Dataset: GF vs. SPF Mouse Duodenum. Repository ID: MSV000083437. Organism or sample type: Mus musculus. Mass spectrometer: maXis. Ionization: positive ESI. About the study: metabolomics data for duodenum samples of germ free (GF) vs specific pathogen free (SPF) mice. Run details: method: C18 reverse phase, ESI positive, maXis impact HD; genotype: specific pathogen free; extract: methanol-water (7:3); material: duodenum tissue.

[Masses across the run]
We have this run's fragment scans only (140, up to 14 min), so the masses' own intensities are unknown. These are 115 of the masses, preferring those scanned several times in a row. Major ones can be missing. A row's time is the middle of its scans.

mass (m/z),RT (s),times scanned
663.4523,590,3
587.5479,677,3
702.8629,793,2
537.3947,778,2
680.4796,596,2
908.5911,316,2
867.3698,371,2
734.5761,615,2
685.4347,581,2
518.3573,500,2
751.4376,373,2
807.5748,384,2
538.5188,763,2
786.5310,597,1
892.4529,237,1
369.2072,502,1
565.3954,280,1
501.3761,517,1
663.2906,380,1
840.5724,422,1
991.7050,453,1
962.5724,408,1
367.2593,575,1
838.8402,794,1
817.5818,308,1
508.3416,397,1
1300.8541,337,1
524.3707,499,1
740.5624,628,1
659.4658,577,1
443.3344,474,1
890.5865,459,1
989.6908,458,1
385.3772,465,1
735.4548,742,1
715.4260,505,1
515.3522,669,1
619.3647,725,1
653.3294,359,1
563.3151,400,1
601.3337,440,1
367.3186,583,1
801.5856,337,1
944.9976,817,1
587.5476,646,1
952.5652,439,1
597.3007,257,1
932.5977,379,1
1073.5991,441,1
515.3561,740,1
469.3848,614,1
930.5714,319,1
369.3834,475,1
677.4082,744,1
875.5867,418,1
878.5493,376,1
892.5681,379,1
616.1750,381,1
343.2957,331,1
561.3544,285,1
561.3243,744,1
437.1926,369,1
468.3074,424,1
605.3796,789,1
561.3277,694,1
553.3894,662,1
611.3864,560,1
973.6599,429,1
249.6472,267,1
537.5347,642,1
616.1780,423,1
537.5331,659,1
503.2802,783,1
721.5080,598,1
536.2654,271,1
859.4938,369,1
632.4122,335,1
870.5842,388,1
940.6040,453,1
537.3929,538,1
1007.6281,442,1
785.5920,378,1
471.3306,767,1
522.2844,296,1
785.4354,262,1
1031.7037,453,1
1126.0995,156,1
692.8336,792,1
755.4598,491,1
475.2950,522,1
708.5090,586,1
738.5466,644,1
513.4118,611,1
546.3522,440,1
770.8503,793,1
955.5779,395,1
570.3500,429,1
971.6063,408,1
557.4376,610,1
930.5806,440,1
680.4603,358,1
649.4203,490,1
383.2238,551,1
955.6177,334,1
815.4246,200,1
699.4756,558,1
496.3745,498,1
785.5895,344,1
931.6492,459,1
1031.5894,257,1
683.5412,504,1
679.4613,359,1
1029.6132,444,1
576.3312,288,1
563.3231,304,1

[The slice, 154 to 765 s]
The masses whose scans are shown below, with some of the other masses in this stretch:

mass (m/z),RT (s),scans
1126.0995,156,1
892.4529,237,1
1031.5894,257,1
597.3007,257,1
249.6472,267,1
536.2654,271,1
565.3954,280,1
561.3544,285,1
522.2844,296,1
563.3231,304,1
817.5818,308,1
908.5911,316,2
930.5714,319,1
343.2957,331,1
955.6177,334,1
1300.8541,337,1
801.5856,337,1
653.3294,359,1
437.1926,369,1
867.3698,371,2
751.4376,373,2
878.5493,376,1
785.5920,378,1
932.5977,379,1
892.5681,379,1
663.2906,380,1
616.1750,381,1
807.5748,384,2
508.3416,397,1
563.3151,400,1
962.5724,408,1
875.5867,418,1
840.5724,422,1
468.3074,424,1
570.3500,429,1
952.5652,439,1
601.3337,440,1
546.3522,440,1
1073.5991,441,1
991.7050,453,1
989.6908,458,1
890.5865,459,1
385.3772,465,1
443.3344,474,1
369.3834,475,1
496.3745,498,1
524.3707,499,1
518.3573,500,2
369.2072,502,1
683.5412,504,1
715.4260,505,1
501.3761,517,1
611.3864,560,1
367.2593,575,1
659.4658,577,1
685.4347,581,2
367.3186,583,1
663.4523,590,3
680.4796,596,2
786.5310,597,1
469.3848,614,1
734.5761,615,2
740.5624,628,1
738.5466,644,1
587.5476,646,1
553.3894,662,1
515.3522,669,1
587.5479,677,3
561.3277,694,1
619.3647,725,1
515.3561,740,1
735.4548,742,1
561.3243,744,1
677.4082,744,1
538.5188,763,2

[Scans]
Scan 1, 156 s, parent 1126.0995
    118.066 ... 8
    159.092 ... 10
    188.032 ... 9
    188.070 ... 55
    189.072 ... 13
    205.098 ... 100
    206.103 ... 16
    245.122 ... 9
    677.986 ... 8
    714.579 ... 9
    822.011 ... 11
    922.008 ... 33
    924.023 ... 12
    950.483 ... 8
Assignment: Small ions: 159.092 C10H11N2+, 118.066 C8H8N+.

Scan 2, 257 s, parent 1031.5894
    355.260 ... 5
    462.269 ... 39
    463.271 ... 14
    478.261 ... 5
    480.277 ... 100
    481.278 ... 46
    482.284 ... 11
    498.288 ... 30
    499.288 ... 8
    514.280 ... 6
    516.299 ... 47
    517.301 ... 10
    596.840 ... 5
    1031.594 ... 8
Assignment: The ion is C52H91N2O14S2+. (p = 1.00).
Peak formulas, by exact mass: m/z 355.260 C19H35N2O4+; m/z 1031.594 precursor

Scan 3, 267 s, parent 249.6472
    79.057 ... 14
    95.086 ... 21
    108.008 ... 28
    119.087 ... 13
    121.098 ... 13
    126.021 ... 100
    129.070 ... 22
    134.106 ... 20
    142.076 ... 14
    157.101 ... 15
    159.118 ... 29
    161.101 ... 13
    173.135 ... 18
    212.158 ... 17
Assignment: Unknown.

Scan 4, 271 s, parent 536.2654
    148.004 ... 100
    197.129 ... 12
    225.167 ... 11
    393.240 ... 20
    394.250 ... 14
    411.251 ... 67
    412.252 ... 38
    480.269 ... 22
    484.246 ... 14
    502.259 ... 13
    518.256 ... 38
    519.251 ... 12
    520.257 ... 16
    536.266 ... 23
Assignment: [M+Na]+ of C26H43NO7S; a weak lead is CC(CCC(=O)NCCS(=O)(=O)O)C1CCC2C3C(O)CC4CC(=O)CCC4(C)C3CC(O)C12C or something close to it. (p = 0.60).
Candidates for C26H43NO7S [M+Na]+, with the chance of each: CC(CCC(=O)NCCS(=O)(=O)O)C1CCC2C3C(O)CC4CC(=O)CCC4(C)C3CC(O)C12C (17%); none of these (83%)
Peak formulas, by exact mass: m/z 225.167 C14H25S+; m/z 411.251 C24H36NaO4+; m/z 412.252 C22H38NO4S+; m/z 518.256 C26H41NNaO6S+ (loss of H2O); m/z 536.266 precursor

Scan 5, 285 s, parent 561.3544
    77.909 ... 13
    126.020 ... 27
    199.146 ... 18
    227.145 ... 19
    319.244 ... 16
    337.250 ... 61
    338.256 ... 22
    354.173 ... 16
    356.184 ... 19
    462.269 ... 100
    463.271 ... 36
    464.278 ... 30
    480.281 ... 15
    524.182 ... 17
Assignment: Tentative composition C28H53N2O7S+. (p = 0.56).
Candidates for C28H49NO7S [M+NH4]+, with the chance of each: CCC1C(O)C2C3CCC(C(C)CCC(=O)NCCS(=O)(=O)O)C3(C)CC(O)C2C2(C)CCC(O)CC12 (15%); CC(CCC(=O)NC(C)(C)CS(=O)(=O)O)C1CCC2C3C(O)CC4CC(O)CCC4(C)C3CC(O)C12C (5%); CC(CC(C)C1CCC2C3C(O)C(C)C4CC(O)CCC4(C)C3CC(O)C12C)C(=O)NCCS(=O)(=O)O (4%); none of these (76%)
Peak formulas, by exact mass: m/z 337.250 C19H33N2O3+; m/z 356.184 C18H28O7+•; m/z 462.269 C26H40NO4S+

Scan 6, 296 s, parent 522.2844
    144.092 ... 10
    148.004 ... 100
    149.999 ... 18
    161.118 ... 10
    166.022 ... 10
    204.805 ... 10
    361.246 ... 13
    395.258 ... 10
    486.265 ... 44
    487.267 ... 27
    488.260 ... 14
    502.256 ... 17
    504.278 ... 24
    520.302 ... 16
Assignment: The ion is C26H45NNaO6S+. (p = 1.00).
Candidates for C26H45NO6S [M+Na]+, with the chance of each: Taurodeoxycholic acid, CC(CCC(=O)NCCS(=O)(=O)O)C1CCC2C3CCC4CC(O)CCC4(C)C3CC(O)C12C (23%); Taurochenodeoxycholic acid, CC(CCC(=O)NCCS(=O)(=O)O)C1CCC2C3C(O)CC4CC(O)CCC4(C)C3CCC12C (4%); none of these (73%)
Peak formulas, by exact mass: m/z 148.004 C2H7NNaO3S+; m/z 161.118 C8H17O3+; m/z 395.258 C21H40NaO3S+; m/z 504.278 C26H43NNaO5S+ (loss of H2O)

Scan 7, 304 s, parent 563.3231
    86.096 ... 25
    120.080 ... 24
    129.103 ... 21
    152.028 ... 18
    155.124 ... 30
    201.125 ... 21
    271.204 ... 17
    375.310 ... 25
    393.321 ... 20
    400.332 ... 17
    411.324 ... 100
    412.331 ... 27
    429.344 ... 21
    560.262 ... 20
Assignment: Small ions: 129.103 C6H13N2O+, 86.096 C5H12N+. Commonly read as 86.096 (leucine or isoleucine immonium), though other structures fit.

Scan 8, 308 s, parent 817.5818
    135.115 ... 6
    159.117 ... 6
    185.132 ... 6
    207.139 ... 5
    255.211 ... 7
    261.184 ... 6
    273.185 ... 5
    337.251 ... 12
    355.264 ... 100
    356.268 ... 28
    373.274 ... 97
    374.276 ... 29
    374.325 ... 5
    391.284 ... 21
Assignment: The ion is C48H81O10+. (p = 1.00). Likely class: Steroids and steroid derivatives.
Peak formulas, by exact mass: m/z 159.117 C12H15+; m/z 185.132 C14H17+; m/z 255.211 C19H27+; m/z 261.184 C17H25O2+; m/z 273.185 C18H25O2+; m/z 355.264 C24H35O2+; m/z 373.274 C24H37O3+; m/z 391.284 C24H39O4+

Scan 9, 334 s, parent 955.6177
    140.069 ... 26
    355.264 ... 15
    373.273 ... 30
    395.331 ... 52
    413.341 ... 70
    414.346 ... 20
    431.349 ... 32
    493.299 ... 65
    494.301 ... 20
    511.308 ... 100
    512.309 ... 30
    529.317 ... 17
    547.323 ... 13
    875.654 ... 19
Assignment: Mass differences fit HPO3 to 875.654.

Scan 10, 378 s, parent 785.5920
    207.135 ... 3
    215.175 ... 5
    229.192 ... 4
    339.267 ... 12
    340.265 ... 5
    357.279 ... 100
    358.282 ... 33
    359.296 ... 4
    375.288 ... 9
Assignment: Tentative composition C48H81O8+. This scan alone may not settle the call. (p = 0.89).
Peak formulas, by exact mass: m/z 339.267 C24H35O+; m/z 357.279 C24H37O2+; m/z 375.288 C24H39O3+

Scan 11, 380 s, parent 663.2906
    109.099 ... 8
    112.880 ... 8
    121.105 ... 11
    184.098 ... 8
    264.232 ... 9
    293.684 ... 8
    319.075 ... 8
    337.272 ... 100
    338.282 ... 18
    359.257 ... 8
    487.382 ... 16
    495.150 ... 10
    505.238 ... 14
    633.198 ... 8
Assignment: No confident match or formula.

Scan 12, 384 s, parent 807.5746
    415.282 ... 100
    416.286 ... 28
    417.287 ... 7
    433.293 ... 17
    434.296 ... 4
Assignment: The ion is C48H80NaO8+. (p = 0.97).
Peak formulas, by exact mass: m/z 415.282 C24H40NaO4+; m/z 433.293 C24H42NaO5+

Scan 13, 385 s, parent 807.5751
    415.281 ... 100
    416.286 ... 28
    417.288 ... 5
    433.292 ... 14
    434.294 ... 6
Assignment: The ion is C48H80NaO8+. (p = 0.97). Likely class: Steroids and steroid derivatives.
Peak formulas, by exact mass: m/z 415.281 C24H40NaO4+; m/z 433.292 C24H42NaO5+

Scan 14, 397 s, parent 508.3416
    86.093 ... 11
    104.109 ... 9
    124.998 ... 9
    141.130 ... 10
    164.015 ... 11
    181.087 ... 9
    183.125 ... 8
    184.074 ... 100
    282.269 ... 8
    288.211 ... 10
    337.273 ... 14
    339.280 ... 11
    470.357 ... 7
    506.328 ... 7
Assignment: Tentative composition C25H51NO7P+. This scan alone may not settle the call.

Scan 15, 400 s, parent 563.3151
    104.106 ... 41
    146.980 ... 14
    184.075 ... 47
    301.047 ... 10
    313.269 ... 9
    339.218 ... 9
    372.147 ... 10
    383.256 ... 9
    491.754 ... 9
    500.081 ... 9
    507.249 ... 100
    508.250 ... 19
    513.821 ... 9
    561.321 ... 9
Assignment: Unknown.

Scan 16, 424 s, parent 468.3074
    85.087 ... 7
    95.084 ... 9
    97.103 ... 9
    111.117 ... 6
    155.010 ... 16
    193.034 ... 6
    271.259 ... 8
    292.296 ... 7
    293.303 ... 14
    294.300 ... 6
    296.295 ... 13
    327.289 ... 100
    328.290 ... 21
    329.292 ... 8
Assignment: The ion is C22H47NO7P+. (p = 0.99).
Peak formulas, by exact mass: m/z 111.117 C8H15+; m/z 155.010 C3H8O5P+; m/z 296.295 C19H38NO+; m/z 327.289 C20H39O3+

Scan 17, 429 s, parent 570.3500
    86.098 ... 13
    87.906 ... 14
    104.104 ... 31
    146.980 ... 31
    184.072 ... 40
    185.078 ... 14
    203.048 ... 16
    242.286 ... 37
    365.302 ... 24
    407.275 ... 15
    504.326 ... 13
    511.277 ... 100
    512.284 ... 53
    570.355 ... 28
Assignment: Mass differences fit C3H9N to 511.277.

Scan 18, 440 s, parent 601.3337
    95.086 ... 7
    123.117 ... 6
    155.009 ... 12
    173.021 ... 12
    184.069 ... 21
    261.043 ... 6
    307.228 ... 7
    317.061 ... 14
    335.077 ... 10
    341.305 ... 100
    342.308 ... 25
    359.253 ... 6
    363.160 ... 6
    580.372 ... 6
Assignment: Probably LPI 18:0, C27H53O12P, as [M+H]+. This scan alone may not settle the call. (p = 0.72).
Peak formulas, by exact mass: m/z 95.086 C7H11+; m/z 123.117 C9H15+; m/z 173.021 C3H10O6P+; m/z 307.228 C19H31O3+; m/z 341.305 C21H41O3+

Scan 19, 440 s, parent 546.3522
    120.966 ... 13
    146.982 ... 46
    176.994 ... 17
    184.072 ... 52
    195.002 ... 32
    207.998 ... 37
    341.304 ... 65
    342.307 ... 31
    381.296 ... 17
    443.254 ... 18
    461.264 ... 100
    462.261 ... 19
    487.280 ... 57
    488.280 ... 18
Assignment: The ion is C26H54NNaO7P+. (p = 0.99).
Peak formulas, by exact mass: m/z 146.982 C2H5NaO4P+; m/z 195.002 C3H9NaO6P+; m/z 207.998 C3H8NNaO6P+; m/z 341.304 C21H41O3+; m/z 381.296 C21H42NaO4+; m/z 443.254 C21H41NaO6P+; m/z 461.264 C21H43NaO7P+ (loss of C5H11N); m/z 462.261 C20H42NNaO7P+ (loss of C6H12); m/z 487.280 C23H45NaO7P+ (loss of C3H9N)

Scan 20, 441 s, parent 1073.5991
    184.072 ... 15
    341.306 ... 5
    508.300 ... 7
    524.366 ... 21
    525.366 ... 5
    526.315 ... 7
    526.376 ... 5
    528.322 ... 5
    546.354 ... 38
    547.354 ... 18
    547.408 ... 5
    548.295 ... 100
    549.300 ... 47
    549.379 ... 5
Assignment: The ion is C48H96N2NaO18P2+. Another ion of the same compound would help confirm this. Much of the strong signal is not assigned to this ion.

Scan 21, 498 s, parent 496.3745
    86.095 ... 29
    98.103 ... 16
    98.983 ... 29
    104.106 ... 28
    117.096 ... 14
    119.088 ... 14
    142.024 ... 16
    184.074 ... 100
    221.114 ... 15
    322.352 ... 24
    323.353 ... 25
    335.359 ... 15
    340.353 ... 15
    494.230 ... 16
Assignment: Tentative composition C25H55NO6P+.

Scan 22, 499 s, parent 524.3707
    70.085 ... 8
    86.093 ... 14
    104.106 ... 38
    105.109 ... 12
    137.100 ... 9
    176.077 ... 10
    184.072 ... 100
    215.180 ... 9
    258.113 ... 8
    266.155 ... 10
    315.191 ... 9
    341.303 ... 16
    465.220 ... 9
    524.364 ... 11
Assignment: The ion is C26H55NO7P+.

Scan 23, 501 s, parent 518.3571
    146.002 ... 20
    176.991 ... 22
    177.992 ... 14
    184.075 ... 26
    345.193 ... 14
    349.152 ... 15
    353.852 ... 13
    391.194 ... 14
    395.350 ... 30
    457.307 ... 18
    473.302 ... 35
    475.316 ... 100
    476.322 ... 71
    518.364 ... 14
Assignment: Tentative composition C25H54NNaO6P+.

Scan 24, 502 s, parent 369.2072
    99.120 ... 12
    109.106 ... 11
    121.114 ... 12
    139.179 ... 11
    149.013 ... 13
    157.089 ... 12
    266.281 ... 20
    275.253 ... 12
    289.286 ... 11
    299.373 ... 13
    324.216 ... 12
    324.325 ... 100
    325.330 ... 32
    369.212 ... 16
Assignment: Unknown.

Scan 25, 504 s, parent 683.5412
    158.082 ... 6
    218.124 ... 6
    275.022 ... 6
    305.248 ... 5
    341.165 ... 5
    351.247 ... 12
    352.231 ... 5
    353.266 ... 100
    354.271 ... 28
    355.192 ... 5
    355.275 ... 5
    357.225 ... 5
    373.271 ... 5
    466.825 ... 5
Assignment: The ion is C38H76NaO8+. This scan alone may not settle the call. (p = 0.90).
Peak formulas, by exact mass: m/z 305.248 C20H33O2+; m/z 353.266 C19H38NaO4+; m/z 357.225 C17H34NaO6+

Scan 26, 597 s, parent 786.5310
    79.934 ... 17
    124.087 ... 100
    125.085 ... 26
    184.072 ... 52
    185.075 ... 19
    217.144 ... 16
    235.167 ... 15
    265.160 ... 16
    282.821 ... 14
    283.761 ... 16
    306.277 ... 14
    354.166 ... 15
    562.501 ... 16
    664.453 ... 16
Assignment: Small ions: 124.087 C6H10N3+.

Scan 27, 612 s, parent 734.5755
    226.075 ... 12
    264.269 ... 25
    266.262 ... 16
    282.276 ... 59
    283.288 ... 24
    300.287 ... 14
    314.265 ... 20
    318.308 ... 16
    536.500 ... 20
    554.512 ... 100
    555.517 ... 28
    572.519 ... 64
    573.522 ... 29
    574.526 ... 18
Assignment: C40H80NO10+; most likely C40H79NO10 as [M+H]+. No structure assigned. (p = 0.95).
Peak formulas, by exact mass: m/z 264.269 C18H34N+; m/z 554.512 C34H68NO4+; m/z 572.519 C38H68O3+•

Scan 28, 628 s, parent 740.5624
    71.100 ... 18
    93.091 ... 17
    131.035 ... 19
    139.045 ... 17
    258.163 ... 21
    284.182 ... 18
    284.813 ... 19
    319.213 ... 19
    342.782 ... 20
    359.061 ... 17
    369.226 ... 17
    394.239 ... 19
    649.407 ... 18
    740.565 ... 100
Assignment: Tentative composition C40H79NNaO9+. Another ion of the same compound would help confirm this.

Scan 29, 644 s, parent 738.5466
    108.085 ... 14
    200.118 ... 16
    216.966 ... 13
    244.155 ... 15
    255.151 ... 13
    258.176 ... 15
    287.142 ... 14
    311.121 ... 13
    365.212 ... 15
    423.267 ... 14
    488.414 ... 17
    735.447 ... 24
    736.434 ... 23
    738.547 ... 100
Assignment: Tentative composition C40H77NNaO9+. Another ion of the same compound would help confirm this.

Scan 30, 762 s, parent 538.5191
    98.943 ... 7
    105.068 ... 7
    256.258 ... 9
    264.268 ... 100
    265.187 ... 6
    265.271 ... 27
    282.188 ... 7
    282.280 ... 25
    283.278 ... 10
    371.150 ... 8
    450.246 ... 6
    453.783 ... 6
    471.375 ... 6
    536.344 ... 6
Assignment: [M+H]+ of Cer 18:1;O2/16:0, C34H67NO3 (rule-based lipid annotation).
Peak formulas, by exact mass: m/z 264.268 C18H34N+; m/z 282.280 C18H36NO+

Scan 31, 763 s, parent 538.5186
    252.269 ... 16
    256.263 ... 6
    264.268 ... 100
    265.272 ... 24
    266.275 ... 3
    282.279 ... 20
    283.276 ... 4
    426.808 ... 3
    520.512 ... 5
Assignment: Cer 18:1;O2/16:0, C34H67NO3, [M+H]+; ceramide by its class-specific fragments.
Peak formulas, by exact mass: m/z 252.269 C17H34N+; m/z 256.263 C16H34NO+; m/z 264.268 C18H34N+; m/z 282.279 C18H36NO+

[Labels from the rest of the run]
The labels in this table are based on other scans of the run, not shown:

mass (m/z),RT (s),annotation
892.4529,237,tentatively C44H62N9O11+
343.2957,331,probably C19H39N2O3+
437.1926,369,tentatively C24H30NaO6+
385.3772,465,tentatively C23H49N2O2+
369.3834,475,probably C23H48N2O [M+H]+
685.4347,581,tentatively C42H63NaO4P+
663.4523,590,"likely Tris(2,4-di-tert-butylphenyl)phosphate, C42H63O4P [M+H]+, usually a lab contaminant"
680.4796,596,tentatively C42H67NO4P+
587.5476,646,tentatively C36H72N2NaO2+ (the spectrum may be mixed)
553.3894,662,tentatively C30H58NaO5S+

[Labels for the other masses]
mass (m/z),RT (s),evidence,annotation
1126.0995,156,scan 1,not assigned
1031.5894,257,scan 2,C52H91N2O14S2+
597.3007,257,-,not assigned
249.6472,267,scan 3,not assigned
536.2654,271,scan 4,"tentatively CC(CCC(=O)NCCS(=O)(=O)O)C1CCC2C3C(O)CC4CC(=O)CCC4(C)C3CC(O)C12C or an isomer, C26H43NO7S [M+Na]+"
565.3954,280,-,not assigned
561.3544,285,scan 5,tentatively C28H53N2O7S+
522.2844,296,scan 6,C26H45NNaO6S+
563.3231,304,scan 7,not assigned
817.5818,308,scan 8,C48H81O10+
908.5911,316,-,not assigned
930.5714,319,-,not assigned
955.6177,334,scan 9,not assigned
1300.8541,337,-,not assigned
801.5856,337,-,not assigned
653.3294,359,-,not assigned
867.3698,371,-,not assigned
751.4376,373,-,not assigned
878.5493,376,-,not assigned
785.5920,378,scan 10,tentatively C48H81O8+
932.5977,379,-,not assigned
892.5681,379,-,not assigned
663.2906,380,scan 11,not assigned
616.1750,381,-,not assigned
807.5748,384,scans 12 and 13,C48H80NaO8+
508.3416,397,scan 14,tentatively C25H51NO7P+
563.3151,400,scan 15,not assigned
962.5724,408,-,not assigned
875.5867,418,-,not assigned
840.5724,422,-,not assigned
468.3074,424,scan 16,C22H47NO7P+
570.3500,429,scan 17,not assigned
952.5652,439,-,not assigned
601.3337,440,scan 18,"likely LPI 18:0, C27H53O12P [M+H]+"
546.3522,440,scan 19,C26H54NNaO7P+
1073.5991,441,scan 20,probably C48H96N2NaO18P2+ (the spectrum may be mixed)
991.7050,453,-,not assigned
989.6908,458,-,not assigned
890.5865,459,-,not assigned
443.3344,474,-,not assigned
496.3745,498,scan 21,tentatively C25H55NO6P+
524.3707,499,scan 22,probably C26H55NO7P+
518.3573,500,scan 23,tentatively C25H54NNaO6P+
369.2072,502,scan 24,not assigned
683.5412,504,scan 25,probably C38H76NaO8+
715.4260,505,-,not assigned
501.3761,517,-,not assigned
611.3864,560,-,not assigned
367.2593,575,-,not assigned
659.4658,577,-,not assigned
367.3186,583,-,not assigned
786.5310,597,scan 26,not assigned
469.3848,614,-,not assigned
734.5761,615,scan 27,probably C40H79NO10 [M+H]+
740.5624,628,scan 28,tentatively C40H79NNaO9+
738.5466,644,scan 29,tentatively C40H77NNaO9+
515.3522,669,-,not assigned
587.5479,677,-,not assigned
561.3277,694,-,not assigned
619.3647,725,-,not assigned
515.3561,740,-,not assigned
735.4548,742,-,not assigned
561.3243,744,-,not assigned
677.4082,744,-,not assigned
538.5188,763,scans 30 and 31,"Cer 18:1;O2/16:0, C34H67NO3 [M+H]+"